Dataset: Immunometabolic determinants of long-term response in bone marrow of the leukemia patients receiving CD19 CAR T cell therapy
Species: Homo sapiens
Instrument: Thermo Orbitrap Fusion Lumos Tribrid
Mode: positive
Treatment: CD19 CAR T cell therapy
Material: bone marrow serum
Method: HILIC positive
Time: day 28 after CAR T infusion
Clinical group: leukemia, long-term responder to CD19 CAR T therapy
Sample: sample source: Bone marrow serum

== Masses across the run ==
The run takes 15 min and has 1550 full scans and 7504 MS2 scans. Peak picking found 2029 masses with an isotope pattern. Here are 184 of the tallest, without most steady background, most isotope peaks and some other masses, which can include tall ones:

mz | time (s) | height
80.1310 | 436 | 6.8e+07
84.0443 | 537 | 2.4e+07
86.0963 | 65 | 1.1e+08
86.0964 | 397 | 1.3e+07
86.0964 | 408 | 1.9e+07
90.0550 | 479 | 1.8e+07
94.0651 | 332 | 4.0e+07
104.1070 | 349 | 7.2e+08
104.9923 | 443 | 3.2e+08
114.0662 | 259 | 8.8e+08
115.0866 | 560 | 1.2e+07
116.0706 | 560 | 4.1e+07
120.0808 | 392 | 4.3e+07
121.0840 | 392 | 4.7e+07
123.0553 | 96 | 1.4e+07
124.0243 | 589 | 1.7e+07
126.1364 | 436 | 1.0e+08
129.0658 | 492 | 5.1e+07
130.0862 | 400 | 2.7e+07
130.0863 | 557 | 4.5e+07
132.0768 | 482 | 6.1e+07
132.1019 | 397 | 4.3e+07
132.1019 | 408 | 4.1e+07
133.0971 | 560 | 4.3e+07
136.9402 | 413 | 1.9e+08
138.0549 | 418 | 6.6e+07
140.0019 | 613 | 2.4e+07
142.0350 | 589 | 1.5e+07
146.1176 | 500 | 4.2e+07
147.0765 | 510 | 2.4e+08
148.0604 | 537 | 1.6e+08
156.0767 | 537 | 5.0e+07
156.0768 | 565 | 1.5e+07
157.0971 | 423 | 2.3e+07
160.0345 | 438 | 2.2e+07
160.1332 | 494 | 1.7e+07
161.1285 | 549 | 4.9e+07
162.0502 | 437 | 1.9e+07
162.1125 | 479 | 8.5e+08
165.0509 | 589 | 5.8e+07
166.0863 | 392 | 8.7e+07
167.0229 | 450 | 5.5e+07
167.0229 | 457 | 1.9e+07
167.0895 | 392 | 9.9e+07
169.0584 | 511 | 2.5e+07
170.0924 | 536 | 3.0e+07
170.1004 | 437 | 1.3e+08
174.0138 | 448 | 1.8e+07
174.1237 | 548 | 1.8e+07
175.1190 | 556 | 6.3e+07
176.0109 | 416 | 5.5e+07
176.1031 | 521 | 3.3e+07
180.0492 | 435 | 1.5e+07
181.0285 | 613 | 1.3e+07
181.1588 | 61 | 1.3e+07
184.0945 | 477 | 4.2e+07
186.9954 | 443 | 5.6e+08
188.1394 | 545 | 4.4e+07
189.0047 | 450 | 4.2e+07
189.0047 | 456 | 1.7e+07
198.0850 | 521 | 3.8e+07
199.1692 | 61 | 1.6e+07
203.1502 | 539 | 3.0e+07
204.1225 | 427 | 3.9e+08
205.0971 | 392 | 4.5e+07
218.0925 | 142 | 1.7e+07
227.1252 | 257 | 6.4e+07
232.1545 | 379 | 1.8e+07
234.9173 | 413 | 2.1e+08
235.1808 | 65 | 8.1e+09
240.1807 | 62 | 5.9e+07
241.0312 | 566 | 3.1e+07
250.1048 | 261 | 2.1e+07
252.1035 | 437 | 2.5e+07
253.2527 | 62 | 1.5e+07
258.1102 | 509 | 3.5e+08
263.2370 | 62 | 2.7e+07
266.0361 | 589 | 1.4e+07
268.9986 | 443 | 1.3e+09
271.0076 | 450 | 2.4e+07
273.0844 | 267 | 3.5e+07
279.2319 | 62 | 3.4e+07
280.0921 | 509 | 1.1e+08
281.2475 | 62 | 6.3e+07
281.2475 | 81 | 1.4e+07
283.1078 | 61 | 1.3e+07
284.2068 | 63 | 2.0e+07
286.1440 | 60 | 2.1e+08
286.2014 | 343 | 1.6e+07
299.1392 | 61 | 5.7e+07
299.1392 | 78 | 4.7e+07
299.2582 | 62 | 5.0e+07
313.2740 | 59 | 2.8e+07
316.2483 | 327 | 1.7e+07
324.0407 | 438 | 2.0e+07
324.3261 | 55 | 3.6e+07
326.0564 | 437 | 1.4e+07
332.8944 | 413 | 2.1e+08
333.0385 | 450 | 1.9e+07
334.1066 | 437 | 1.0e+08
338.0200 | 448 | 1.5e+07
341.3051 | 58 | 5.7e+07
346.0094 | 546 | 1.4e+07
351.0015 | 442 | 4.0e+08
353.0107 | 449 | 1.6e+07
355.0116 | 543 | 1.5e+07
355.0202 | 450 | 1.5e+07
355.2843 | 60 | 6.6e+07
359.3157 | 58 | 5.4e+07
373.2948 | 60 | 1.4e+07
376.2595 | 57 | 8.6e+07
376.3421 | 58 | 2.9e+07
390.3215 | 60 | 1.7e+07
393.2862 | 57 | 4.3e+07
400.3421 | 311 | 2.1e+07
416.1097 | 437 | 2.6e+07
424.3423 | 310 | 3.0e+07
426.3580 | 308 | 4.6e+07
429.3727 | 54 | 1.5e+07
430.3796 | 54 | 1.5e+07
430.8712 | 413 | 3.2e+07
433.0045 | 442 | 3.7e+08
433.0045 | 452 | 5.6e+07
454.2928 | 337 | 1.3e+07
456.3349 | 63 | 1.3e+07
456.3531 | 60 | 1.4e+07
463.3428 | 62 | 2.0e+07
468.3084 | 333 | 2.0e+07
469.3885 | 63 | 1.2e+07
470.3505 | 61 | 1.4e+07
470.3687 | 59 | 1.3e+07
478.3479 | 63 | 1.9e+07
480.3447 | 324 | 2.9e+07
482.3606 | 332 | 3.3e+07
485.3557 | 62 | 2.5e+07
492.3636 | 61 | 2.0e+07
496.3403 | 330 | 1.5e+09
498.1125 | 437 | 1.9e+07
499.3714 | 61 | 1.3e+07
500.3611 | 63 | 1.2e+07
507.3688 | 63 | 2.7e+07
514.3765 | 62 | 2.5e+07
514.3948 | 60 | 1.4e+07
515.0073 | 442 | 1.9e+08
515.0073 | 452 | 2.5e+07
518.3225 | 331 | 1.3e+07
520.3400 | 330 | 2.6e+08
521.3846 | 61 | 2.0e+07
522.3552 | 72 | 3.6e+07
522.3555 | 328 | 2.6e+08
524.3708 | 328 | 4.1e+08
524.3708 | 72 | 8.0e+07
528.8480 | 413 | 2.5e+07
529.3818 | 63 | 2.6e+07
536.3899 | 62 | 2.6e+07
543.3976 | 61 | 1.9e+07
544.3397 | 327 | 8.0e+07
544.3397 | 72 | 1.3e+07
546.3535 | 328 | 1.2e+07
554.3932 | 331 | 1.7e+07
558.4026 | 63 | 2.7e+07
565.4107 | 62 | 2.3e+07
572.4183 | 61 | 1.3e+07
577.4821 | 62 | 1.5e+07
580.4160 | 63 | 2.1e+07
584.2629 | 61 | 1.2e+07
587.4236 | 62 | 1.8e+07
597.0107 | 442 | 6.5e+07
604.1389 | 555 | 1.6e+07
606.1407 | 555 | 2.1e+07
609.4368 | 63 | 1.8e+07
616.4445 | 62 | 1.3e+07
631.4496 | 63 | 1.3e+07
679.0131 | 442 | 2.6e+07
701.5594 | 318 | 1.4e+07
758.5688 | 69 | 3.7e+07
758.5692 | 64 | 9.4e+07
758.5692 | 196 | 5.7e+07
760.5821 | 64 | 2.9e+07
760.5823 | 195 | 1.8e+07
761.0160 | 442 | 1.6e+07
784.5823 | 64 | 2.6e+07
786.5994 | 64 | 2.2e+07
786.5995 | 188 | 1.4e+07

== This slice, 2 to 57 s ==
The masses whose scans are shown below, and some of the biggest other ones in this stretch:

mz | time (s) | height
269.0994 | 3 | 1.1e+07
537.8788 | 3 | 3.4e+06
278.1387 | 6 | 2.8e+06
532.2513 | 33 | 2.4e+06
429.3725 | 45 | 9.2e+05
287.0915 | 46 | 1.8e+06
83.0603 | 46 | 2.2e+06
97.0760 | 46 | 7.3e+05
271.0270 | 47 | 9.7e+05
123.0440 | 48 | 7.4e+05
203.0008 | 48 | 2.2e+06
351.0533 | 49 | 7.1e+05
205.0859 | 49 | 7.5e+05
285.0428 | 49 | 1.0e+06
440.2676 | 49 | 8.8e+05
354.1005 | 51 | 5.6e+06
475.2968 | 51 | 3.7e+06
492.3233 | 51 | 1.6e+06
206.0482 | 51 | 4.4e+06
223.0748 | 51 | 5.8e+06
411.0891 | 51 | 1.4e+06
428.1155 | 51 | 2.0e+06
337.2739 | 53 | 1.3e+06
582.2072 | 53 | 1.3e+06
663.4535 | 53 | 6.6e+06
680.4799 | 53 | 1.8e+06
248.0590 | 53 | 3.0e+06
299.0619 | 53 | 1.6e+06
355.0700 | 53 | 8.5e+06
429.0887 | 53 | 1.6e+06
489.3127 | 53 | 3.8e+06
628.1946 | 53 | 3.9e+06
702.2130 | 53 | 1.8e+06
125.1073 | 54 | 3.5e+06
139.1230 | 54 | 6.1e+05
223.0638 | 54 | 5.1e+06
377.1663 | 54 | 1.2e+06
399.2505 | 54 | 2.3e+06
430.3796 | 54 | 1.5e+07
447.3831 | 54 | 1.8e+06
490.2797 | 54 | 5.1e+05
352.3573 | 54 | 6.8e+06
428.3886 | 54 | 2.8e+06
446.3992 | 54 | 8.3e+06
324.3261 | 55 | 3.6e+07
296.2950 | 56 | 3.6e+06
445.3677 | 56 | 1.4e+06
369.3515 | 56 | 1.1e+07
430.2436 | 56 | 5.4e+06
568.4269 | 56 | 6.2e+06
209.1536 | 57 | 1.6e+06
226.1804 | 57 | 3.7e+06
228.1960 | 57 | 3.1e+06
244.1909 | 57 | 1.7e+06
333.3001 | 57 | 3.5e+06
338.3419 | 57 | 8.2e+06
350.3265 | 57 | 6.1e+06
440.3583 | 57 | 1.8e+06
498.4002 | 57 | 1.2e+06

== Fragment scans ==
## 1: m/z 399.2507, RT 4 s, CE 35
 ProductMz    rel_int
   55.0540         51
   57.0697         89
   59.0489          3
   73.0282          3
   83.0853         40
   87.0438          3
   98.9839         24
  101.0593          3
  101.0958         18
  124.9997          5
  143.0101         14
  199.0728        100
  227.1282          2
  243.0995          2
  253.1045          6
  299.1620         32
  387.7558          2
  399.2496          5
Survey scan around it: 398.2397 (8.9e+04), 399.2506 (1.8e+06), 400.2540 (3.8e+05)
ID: [M+H]+ of C18H39O7P; best candidate, uncertain: Tri(butoxyethyl)phosphate, CCCCOCCOP(=O)(OCCOCCCC)OCCOCCCC.
Candidates for C18H39O7P [M+H]+, with the chance of each: Tri(butoxyethyl)phosphate, CCCCOCCOP(=O)(OCCOCCCC)OCCOCCCC 0.54; none of these 0.46
Annotated peaks: 55.0540: C4H7+; 57.0697: C4H9+; 83.0853: C6H11+; 98.9839: H4O4P+; 101.0958: C6H13O+; 124.9997: C2H6O4P+; 143.0101: C2H8O5P+; 199.0728: C6H16O5P+; 399.2496: precursor

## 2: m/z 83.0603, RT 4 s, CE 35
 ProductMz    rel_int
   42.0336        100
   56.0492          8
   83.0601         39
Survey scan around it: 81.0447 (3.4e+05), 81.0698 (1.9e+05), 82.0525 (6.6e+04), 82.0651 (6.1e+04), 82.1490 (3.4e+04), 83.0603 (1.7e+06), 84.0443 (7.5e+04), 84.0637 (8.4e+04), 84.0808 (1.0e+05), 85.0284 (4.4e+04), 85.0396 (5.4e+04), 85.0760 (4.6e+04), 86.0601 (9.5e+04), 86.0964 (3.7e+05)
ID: Composition C4H7N2+; not identified further.
Annotated peaks: 42.0336: C2H4N+ (C2H3N lost); 56.0492: C3H6N+ (HCN lost); 83.0601: precursor

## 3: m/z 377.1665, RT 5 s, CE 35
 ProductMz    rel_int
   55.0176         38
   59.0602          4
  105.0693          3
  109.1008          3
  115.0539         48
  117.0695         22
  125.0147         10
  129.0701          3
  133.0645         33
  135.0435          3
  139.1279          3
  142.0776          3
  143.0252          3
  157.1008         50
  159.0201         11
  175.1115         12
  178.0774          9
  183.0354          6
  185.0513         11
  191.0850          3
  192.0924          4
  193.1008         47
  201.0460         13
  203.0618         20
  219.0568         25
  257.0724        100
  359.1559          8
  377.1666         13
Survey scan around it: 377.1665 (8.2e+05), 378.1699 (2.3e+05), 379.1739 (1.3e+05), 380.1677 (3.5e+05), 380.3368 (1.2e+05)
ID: Best ion formula, uncertain: C24H26O2P+.

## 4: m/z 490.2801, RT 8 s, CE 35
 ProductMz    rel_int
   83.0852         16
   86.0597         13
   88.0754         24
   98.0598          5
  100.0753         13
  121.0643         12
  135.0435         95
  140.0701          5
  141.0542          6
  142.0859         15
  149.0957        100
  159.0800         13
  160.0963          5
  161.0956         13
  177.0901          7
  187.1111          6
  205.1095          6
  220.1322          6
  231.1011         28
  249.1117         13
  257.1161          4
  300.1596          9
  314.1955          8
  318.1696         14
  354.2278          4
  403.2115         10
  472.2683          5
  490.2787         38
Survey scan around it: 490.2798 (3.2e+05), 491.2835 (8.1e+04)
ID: Composition C27H40NO7+; not identified further.
Annotated peaks: 83.0852: C6H11+; 86.0597: C4H8NO+; 88.0754: C4H10NO+; 98.0598: C5H8NO+; 100.0753: C5H10NO+; 121.0643: C8H9O+; 135.0435: C8H7O2+; 140.0701: C7H10NO2+; 141.0542: C7H9O3+; 142.0859: C7H12NO2+; 149.0957: C10H13O+; 159.0800: C11H11O+; 160.0963: C7H14NO3+; 161.0956: C11H13O+; 177.0901: C11H13O2+; 187.1111: C13H15O+; 220.1322: C13H18NO2+; 231.1011: C14H15O3+; 249.1117: C14H17O4+; 257.1161: C16H17O3+; 314.1955: C16H28NO5+; 318.1696: C18H24NO4+; 472.2683: C27H38NO6+ (H2O lost); 490.2787: precursor

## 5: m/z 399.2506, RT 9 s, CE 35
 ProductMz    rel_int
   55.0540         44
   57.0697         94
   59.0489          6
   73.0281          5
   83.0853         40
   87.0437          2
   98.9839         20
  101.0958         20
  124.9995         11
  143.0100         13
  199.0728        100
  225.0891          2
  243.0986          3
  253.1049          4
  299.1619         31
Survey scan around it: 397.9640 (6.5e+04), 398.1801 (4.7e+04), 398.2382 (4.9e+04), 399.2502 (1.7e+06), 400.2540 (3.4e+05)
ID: [M+H]+ of C18H39O7P; best candidate, uncertain: Tri(butoxyethyl)phosphate, CCCCOCCOP(=O)(OCCOCCCC)OCCOCCCC. Class: Organic phosphoric acids and derivatives.
Candidates for C18H39O7P [M+H]+, with the chance of each: Tri(butoxyethyl)phosphate, CCCCOCCOP(=O)(OCCOCCCC)OCCOCCCC 0.55; none of these 0.45
Annotated peaks: 55.0540: C4H7+; 57.0697: C4H9+; 59.0489: C3H7O+; 73.0281: C3H5O2+; 83.0853: C6H11+; 98.9839: H4O4P+; 101.0958: C6H13O+; 124.9995: C2H6O4P+; 143.0100: C2H8O5P+; 199.0728: C6H16O5P+

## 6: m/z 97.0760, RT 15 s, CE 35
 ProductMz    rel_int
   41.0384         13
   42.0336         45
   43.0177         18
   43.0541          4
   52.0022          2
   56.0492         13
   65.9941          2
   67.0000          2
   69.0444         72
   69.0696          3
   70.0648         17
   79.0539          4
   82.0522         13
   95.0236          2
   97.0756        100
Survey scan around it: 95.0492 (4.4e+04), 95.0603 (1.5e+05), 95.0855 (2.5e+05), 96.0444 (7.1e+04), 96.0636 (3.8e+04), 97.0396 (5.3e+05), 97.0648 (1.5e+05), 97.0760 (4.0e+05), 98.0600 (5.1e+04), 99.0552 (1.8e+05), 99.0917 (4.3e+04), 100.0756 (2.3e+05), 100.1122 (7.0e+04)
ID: Likely formula C5H8N2 ([M+H]+, ion C5H9N2+). The spectrum may be mixed.
Annotated peaks: 41.0384: C3H5+ (C2H4N2 lost); 42.0336: C2H4N+ (C3H5N lost); 43.0541: C3H7+ (C2H2N2 lost); 56.0492: C3H6N+ (C2H3N lost); 69.0444: C3H5N2+ (C2H4 lost); 70.0648: C4H8N+ (HCN lost); 97.0756: precursor

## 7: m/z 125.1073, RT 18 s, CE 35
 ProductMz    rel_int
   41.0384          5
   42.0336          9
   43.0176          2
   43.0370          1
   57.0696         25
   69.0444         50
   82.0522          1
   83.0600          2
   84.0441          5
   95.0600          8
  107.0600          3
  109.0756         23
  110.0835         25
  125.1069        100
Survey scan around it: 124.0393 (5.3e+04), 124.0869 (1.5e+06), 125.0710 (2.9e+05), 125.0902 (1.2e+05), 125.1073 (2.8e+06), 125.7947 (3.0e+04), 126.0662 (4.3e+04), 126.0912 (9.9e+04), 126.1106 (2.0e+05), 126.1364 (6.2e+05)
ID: Composition C7H13N2+; not identified further. Class: Azoles.
Annotated peaks: 41.0384: C3H5+ (C4H8N2 lost); 42.0336: C2H4N+ (C5H9N lost); 57.0696: C4H9+ (C3H4N2 lost); 69.0444: C3H5N2+ (C4H8 lost); 83.0600: C4H7N2+ (C3H6 lost); 95.0600: C5H7N2+ (C2H6 lost); 109.0756: C6H9N2+ (CH4 lost); 125.1069: precursor

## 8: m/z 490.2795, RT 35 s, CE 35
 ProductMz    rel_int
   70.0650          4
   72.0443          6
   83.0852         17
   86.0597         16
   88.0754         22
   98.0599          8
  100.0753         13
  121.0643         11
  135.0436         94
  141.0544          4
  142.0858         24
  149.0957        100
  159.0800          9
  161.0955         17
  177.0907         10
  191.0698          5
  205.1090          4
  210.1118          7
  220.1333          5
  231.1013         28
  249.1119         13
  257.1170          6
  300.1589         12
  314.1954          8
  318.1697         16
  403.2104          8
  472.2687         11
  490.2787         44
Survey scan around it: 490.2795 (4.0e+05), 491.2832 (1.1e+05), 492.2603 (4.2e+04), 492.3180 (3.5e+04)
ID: Composition C27H40NO7+; not identified further.
Annotated peaks: 70.0650: C4H8N+; 72.0443: C3H6NO+; 83.0852: C6H11+; 86.0597: C4H8NO+; 88.0754: C4H10NO+; 98.0599: C5H8NO+; 100.0753: C5H10NO+; 121.0643: C8H9O+; 135.0436: C8H7O2+; 141.0544: C7H9O3+; 142.0858: C7H12NO2+; 149.0957: C10H13O+; 159.0800: C11H11O+; 161.0955: C11H13O+; 177.0907: C11H13O2+; 191.0698: C11H11O3+; 210.1118: C11H16NO3+; 220.1333: C13H18NO2+; 231.1013: C14H15O3+; 249.1119: C14H17O4+; 257.1170: C16H17O3+; 300.1589: C18H22NO3+; 314.1954: C16H28NO5+; 318.1697: C18H24NO4+; 403.2104: C23H31O6+ (C4H9NO lost); 472.2687: C27H38NO6+ (H2O lost); 490.2787: precursor

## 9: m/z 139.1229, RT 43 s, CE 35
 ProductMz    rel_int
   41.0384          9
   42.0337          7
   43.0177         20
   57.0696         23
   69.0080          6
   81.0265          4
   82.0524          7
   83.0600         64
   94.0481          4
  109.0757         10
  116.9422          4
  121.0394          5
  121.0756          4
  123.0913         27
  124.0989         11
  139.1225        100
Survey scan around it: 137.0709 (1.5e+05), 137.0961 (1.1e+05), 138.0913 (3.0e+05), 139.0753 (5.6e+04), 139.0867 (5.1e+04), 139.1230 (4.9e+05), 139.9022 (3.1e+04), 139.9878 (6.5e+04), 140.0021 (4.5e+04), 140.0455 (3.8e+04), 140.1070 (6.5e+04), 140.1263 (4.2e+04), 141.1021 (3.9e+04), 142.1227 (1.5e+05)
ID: Composition C8H15N2+; not identified further.
Annotated peaks: 41.0384: C3H5+ (C5H10N2 lost); 42.0337: C2H4N+ (C6H11N lost); 57.0696: C4H9+ (C4H6N2 lost); 83.0600: C4H7N2+ (C4H8 lost); 109.0757: C6H9N2+ (C2H6 lost); 123.0913: C7H11N2+ (CH4 lost); 139.1225: precursor

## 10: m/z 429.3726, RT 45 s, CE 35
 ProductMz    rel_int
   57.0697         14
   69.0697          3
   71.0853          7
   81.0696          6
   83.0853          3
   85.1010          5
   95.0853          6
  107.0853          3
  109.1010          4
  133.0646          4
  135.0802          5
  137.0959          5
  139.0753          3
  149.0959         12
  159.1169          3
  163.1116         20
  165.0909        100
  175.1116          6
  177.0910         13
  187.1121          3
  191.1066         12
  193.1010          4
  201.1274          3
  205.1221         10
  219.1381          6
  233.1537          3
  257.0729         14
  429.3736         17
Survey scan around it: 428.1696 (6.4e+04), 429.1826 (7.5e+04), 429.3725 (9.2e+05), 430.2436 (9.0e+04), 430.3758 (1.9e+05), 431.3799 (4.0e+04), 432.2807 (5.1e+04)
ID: Composition C29H49O2+; not identified further. Class: Prenol lipids.
Candidates, with the chance of each: Cc1c(C)c2c(c(C)c1O)C=CC(C)(CCCC(C)CCCC(C)CCCC(C)C)O2 as [M+H]+ 0.12; Tocopherylquinone, CC1=C(C)C(=O)C(CCC(C)(O)CCCC(C)CCCC(C)CCCC(C)C)=C(C)C1=O as [M+H-H2O]+ 0.09; Cc1c(C)c2c(c(C)c1O)CCC(C)(CCCC(C)CCCC(C)CCCC(C)(C)O)O2 as [M+H-H2O]+ 0.04; 13-hydroxy-alpha-tocopherol, Cc1c(C)c2c(c(C)c1O)CCC(C)(CCCC(C)CCCC(C)CCCC(C)CO)O2 as [M+H-H2O]+ 0.03; none of these 0.72
Annotated peaks: 57.0697: C4H9+; 71.0853: C5H11+; 81.0696: C6H9+; 85.1010: C6H13+; 95.0853: C7H11+; 109.1010: C8H13+; 135.0802: C9H11O+; 137.0959: C9H13O+; 149.0959: C10H13O+; 163.1116: C11H15O+; 165.0909: C10H13O2+; 175.1116: C12H15O+; 177.0910: C11H13O2+; 191.1066: C12H15O2+; 205.1221: C13H17O2+; 219.1381: C14H19O2+; 429.3736: precursor

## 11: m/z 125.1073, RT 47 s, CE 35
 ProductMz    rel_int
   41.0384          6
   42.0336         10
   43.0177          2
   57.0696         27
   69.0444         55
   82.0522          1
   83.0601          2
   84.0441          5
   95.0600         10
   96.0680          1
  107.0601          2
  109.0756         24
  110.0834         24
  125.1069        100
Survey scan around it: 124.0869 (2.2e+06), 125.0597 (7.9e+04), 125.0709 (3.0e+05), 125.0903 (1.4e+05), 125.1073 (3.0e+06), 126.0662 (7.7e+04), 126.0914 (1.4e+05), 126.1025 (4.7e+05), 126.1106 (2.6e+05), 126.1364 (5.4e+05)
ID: Composition C7H13N2+; not identified further.
Annotated peaks: 41.0384: C3H5+ (C4H8N2 lost); 42.0336: C2H4N+ (C5H9N lost); 57.0696: C4H9+ (C3H4N2 lost); 69.0444: C3H5N2+ (C4H8 lost); 95.0600: C5H7N2+ (C2H6 lost); 109.0756: C6H9N2+ (CH4 lost); 125.1069: precursor

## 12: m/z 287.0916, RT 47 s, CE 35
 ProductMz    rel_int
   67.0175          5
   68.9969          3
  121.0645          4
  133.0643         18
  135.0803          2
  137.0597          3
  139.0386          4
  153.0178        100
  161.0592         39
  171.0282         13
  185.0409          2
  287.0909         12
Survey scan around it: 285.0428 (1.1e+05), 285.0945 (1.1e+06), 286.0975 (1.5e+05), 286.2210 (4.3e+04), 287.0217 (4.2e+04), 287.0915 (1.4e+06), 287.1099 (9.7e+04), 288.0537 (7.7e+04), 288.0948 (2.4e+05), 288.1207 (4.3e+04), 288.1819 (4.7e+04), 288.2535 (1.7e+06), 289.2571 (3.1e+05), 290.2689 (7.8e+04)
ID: [M+H]+, C16H14O5, COc1ccc(C2CC(=O)c3c(O)cc(O)cc3O2)cc1, isosakuranetin [level 2].
Annotated peaks: 67.0175: C4H3O+; 68.9969: C3HO2+; 121.0645: C8H9O+; 133.0643: C9H9O+; 135.0803: C9H11O+; 137.0597: C8H9O2+; 153.0178: C7H5O4+; 161.0592: C10H9O2+; 171.0282: C7H7O5+; 287.0909: precursor

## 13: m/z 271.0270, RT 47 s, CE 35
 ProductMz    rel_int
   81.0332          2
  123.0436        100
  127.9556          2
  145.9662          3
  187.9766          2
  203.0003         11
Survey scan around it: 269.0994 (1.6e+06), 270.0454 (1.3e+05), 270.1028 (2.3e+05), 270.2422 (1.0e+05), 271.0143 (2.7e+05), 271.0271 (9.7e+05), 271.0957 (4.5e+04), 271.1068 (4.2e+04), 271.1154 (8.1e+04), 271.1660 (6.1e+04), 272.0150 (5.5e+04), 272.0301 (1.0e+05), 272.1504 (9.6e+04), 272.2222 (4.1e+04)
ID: Ranked ion formulas (unconfirmed): C11H11O6S+, score 0.73; C14H8ClN2O2+, score 0.10. If right, neutral C11H10O6S, [M+H]+. If C11H11O6S+: fragments: 203.0003 C7H7O5S+, 123.0436 C7H7O2+.

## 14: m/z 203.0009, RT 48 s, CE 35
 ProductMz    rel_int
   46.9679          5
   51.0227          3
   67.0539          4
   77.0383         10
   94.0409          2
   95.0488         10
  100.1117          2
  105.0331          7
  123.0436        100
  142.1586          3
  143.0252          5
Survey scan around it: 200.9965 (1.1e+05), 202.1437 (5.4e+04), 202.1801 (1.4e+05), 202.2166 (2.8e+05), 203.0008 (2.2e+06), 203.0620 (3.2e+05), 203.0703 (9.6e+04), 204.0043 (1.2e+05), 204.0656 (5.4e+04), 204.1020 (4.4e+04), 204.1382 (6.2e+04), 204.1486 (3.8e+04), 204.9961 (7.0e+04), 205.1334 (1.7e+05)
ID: Level 4: C7H7O5S+.
Annotated peaks: 67.0539: C5H7+; 77.0383: C6H5+; 95.0488: C6H7O+; 105.0331: C7H5O+ (H2O4S lost); 123.0436: C7H7O2+ (SO3 lost)

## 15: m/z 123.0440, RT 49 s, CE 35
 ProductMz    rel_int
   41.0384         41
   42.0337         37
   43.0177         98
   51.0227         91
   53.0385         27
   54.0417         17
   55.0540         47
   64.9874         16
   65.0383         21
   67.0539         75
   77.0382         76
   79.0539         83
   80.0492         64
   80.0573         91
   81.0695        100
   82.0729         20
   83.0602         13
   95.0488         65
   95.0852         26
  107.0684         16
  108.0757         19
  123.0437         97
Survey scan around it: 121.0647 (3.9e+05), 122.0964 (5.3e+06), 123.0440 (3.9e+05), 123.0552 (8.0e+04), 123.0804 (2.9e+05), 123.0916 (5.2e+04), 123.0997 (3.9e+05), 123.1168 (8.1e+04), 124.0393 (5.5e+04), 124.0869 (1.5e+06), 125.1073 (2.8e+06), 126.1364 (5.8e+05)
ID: Comes out with scan 14, whose fragments include this mass, so it may be a piece broken off in the ion source. Without that clue: Likely formula C7H6O2 ([M+H]+, ion C7H7O2+). The spectrum may be mixed.
Candidates for C7H6O2 [M+H]+, with the chance of each: 4-methylfuro[2,3-b]furan, Cc1coc2occc12 0.08; 3-methylfuro[3,4-b]furan, Cc1coc2cocc12 0.05; 4-hydroxybenzaldehyde, O=Cc1ccc(O)cc1 0.04; none of these 0.83
Annotated peaks: 41.0384: C3H5+ (C4H2O2 lost); 43.0177: C2H3O+ (C5H4O lost); 51.0227: C4H3+ (C3H4O2 lost); 53.0385: C4H5+ (C3H2O2 lost); 65.0383: C5H5+ (C2H2O2 lost); 67.0539: C5H7+ (C2O2 lost); 77.0382: C6H5+ (CH2O2 lost); 79.0539: C6H7+ (CO2 lost); 95.0488: C6H7O+ (CO lost); 123.0437: precursor

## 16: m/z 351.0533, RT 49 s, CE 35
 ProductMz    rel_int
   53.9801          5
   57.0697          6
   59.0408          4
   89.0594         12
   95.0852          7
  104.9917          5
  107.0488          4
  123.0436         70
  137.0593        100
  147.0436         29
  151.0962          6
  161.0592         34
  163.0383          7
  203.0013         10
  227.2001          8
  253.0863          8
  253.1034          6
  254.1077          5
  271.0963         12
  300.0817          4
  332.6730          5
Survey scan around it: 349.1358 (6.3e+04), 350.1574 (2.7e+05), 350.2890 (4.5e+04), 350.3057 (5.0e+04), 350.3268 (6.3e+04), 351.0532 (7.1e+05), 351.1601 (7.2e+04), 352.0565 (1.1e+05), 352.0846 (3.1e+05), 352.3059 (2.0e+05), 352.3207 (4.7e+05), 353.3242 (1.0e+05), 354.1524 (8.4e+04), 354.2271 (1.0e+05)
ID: Best ion formula, uncertain: C16H15O7S+.
Annotated peaks: 57.0697: C4H9+; 89.0594: C4H9O2+; 107.0488: C7H7O+; 123.0436: C7H7O2+; 137.0593: C8H9O2+; 147.0436: C9H7O2+; 161.0592: C10H9O2+; 163.0383: C9H7O3+; 271.0963: C16H15O4+ (SO3 lost)

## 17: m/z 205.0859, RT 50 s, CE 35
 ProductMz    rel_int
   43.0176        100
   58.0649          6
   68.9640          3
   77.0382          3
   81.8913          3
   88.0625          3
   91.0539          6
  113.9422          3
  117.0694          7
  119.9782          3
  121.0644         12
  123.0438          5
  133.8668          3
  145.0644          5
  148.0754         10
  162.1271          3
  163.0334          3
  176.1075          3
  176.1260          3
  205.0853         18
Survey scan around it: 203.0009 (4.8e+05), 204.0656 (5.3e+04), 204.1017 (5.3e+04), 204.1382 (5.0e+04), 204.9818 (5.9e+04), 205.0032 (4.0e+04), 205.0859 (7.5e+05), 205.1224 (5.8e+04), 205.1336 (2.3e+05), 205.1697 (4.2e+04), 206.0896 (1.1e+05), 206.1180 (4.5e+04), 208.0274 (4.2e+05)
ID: Composition C12H13O3+; not identified further.
Candidates for C12H12O3 [M+H]+, with the chance of each: 1-(3,5-diacetylphenyl)ethanone, CC(=O)c1cc(C(C)=O)cc(C(C)=O)c1 0.17; none of these 0.83
Annotated peaks: 43.0176: C2H3O+; 91.0539: C7H7+; 117.0694: C9H9+ (C3H4O3 lost); 121.0644: C8H9O+ (C4H4O2 lost); 123.0438: C7H7O2+ (C5H6O lost); 145.0644: C10H9O+ (C2H4O2 lost); 205.0853: precursor

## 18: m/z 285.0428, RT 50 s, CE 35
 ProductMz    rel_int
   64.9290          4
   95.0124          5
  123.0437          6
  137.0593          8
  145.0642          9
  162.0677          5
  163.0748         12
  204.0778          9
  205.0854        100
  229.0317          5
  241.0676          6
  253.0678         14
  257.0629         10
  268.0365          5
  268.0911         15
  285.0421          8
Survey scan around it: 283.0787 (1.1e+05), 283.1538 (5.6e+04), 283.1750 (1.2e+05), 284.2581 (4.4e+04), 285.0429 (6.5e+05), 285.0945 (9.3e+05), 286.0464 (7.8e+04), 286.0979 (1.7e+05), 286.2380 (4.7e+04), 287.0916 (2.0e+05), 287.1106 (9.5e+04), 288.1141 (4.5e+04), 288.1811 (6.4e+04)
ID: Precursor loses SO3 to 205.0854. Ranked ion formulas (unconfirmed): C12H13O6S+, score 0.71. If right, neutral C12H12O6S, [M+H]+. If C12H13O6S+: fragment formulas: 205.0854 C12H13O3+, 163.0748 C10H11O2+, 145.0642 C10H9O+, 137.0593 C8H9O2+, 123.0437 C7H7O2+, 95.0124 C5H3O2+. The spectrum may be mixed.

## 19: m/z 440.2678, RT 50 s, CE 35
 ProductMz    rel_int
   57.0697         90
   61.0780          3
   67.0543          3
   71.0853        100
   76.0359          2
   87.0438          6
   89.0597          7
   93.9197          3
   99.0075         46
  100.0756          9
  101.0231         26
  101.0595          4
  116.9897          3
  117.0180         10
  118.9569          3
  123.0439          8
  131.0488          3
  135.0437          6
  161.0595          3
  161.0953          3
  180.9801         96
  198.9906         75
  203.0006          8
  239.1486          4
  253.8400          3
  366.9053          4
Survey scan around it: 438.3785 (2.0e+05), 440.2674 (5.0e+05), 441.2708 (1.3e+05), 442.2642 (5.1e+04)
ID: Composition C20H42NO7S+; not identified further. Class: Fatty Acyls.
Annotated peaks: 57.0697: C4H9+; 71.0853: C5H11+; 87.0438: C4H7O2+; 89.0597: C4H9O2+; 99.0075: C4H3O3+; 101.0231: C4H5O3+; 101.0595: C5H9O2+; 117.0180: C4H5O4+; 123.0439: C7H7O2+; 135.0437: C8H7O2+; 180.9801: C4H5O6S+; 198.9906: C4H7O7S+; 203.0006: C7H7O5S+; 239.1486: C10H23O6+

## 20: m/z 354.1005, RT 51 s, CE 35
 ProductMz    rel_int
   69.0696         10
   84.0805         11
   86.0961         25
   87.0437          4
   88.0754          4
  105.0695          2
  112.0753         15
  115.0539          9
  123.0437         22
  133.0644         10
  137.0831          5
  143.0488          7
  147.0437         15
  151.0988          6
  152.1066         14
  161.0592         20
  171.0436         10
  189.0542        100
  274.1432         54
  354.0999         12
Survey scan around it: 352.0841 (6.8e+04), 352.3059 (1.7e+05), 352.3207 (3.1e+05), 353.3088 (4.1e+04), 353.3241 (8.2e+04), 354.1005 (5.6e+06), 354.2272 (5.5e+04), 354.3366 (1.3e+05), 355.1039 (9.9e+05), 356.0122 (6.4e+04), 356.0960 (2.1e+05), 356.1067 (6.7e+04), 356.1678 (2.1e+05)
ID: Likely formula C16H19NO6S ([M+H]+, ion C16H20NO6S+).
Candidates for C16H19NO6S [M+H]+, with the chance of each: O=C(C=CC=Cc1ccc(O)c(OS(=O)(=O)O)c1)N1CCCCC1 (in silico) 0.08; O=C(C=CC=Cc1ccc(OS(=O)(=O)O)c(O)c1)N1CCCCC1 (in silico) 0.07; none of these 0.85
Annotated peaks: 69.0696: C5H9+; 84.0805: C5H10N+; 86.0961: C5H12N+; 112.0753: C6H10NO+; 115.0539: C9H7+; 123.0437: C7H7O2+; 133.0644: C9H9O+; 143.0488: C10H7O+; 147.0437: C9H7O2+; 152.1066: C9H14NO+; 161.0592: C10H9O2+; 171.0436: C11H7O2+; 189.0542: C11H9O3+; 274.1432: C16H20NO3+ (SO3 lost); 354.0999: precursor

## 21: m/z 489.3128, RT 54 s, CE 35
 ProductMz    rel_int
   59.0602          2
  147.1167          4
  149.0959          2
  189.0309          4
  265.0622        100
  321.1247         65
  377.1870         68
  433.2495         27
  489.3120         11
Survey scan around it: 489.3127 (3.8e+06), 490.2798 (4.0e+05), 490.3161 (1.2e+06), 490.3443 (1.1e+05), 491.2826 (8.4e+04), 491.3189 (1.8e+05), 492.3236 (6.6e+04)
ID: Likely formula C29H45O4P ([M+H]+, ion C29H46O4P+).
Annotated peaks: 189.0309: C7H10O4P+; 265.0622: C13H14O4P+; 321.1247: C17H22O4P+; 377.1870: C21H30O4P+; 433.2495: C25H38O4P+ (C4H8 lost); 489.3120: precursor

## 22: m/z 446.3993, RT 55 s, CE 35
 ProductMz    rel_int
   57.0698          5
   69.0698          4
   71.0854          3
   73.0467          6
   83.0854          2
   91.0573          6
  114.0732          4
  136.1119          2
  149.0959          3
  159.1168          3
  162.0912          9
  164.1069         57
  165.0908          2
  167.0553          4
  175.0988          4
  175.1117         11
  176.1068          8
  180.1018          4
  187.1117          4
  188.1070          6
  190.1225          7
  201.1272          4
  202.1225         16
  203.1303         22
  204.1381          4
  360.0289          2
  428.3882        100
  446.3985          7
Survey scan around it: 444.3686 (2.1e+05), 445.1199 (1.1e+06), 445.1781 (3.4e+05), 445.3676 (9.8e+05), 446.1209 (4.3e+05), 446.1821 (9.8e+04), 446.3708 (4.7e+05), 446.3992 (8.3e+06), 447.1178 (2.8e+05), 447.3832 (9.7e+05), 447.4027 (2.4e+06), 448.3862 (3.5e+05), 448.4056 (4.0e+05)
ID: Composition C29H52NO2+; not identified further.
Candidates for C29H51NO2 [M+H]+, with the chance of each: Cc1c(C)c2c(c(C)c1NO)CCC(C)(CCCC(C)CCCC(C)CCCC(C)C)O2 0.18; none of these 0.82
Annotated peaks: 57.0698: C4H9+; 162.0912: C10H12NO+; 164.1069: C10H14NO+; 175.1117: C12H15O+; 176.1068: C11H14NO+; 180.1018: C10H14NO2+; 187.1117: C13H15O+; 188.1070: C12H14NO+; 190.1225: C12H16NO+; 202.1225: C13H16NO+; 203.1303: C13H17NO+•; 428.3882: C29H50NO+ (H2O lost); 446.3985: precursor

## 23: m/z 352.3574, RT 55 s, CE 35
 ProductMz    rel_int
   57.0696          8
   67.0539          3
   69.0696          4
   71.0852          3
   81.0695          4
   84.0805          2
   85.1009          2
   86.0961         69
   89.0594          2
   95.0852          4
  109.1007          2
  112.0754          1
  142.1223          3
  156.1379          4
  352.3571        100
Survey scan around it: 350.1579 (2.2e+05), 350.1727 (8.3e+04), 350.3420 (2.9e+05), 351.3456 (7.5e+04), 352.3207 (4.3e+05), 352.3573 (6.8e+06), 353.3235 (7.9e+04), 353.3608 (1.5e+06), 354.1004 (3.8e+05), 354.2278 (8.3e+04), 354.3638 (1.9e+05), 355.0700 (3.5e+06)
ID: Likely formula C23H45NO ([M+H]+, ion C23H46NO+). Class: Piperidines.
Candidates for C23H45NO [M+H]+, with the chance of each: 1-piperidin-1-yloctadecan-1-one, CCCCCCCCCCCCCCCCCC(=O)N1CCCCC1 (in silico) 0.13; none of these 0.87
Annotated peaks: 57.0696: C4H9+; 69.0696: C5H9+; 71.0852: C5H11+; 81.0695: C6H9+; 86.0961: C5H12N+; 95.0852: C7H11+; 156.1379: C9H18NO+; 352.3571: precursor

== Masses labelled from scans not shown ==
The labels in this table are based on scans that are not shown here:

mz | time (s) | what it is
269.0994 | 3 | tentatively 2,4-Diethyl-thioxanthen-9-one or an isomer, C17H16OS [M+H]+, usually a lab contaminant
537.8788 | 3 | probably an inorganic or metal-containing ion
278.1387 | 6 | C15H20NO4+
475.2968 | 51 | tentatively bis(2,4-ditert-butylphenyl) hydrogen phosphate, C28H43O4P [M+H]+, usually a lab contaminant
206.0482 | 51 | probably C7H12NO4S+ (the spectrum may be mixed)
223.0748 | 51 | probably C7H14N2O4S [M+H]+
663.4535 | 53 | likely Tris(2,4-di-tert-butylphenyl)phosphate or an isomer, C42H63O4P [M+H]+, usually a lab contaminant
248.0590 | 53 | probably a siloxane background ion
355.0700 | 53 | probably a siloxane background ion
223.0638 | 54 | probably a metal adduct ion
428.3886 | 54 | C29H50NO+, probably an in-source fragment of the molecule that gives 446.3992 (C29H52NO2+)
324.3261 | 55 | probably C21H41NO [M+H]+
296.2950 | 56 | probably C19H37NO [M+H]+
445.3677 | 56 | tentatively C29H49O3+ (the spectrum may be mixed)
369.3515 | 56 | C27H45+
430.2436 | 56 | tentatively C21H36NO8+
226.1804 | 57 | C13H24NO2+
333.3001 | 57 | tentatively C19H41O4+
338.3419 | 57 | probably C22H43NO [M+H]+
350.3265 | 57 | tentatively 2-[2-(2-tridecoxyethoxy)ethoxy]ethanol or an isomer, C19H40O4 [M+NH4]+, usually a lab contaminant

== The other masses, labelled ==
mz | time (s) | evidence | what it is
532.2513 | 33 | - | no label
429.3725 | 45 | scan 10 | C29H49O2+
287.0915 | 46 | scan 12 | putatively isosakuranetin, C16H14O5 [M+H]+
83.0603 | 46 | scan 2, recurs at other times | C4H7N2+ (perhaps background, or a peak's tail)
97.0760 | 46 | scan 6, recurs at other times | probably C5H8N2 [M+H]+ (the spectrum may be mixed) (perhaps background, or a peak's tail)
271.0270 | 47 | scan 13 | no label
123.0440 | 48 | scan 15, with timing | C7H7O2+, probably an in-source fragment of the molecule that gives 203.0008 (C7H7O5S+)
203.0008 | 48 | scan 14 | C7H7O5S+
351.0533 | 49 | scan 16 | tentatively C16H15O7S+
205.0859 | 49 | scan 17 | C12H13O3+
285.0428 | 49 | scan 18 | no label
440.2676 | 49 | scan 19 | C20H42NO7S+
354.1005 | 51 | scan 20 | probably C16H19NO6S [M+H]+
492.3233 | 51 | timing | probably [M+NH4]+ of the molecule that gives 475.2968 (C28H43O4P), usually a lab contaminant
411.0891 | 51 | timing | probably [2M+H]+ of the molecule that gives 206.0482 (C7H11NO4S)
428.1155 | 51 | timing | probably [2M+NH4]+ of the molecule that gives 206.0482 (C7H11NO4S)
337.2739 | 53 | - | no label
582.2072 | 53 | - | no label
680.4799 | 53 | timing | probably [M+NH4]+ of the molecule that gives 663.4535 (likely Tris(2,4-di-tert-butylphenyl)phosphate or an isomer), usually a lab contaminant
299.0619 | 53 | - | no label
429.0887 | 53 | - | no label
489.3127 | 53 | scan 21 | probably C29H45O4P [M+H]+
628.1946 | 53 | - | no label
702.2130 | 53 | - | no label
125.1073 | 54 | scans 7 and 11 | C7H13N2+
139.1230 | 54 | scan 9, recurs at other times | C8H15N2+ (perhaps background, or a peak's tail)
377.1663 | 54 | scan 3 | tentatively C24H26O2P+
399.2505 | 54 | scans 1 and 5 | tentatively Tri(butoxyethyl)phosphate, C18H39O7P [M+H]+, usually a lab contaminant
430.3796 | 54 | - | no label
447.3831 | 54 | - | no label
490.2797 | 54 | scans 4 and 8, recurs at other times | C27H40NO7+ (perhaps background, or a peak's tail)
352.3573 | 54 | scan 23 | probably C23H45NO [M+H]+
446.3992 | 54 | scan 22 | C29H52NO2+
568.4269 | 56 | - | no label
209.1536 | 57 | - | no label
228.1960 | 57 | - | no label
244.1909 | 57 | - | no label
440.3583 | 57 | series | probably an ethoxylated polymer, in a series 44.026 Da apart in neutral mass
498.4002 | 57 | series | probably an ethoxylated polymer, in a series 44.026 Da apart in neutral mass

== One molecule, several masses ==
- At 51 s, 2 masses probably come from one molecule, tentatively bis(2,4-ditert-butylphenyl) hydrogen phosphate (C28H43O4P), usually a lab contaminant: 475.2968 [M+H]+ and 492.3233 [M+NH4]+.
- At 51 s, 3 masses probably come from one molecule, C7H11NO4S: 206.0482 [M+H]+, 411.0891 [2M+H]+ and 428.1155 [2M+NH4]+.
- At 53 s, 2 masses probably come from one molecule, likely Tris(2,4-di-tert-butylphenyl)phosphate or an isomer (C42H63O4P), usually a lab contaminant: 663.4535 [M+H]+ and 680.4799 [M+NH4]+.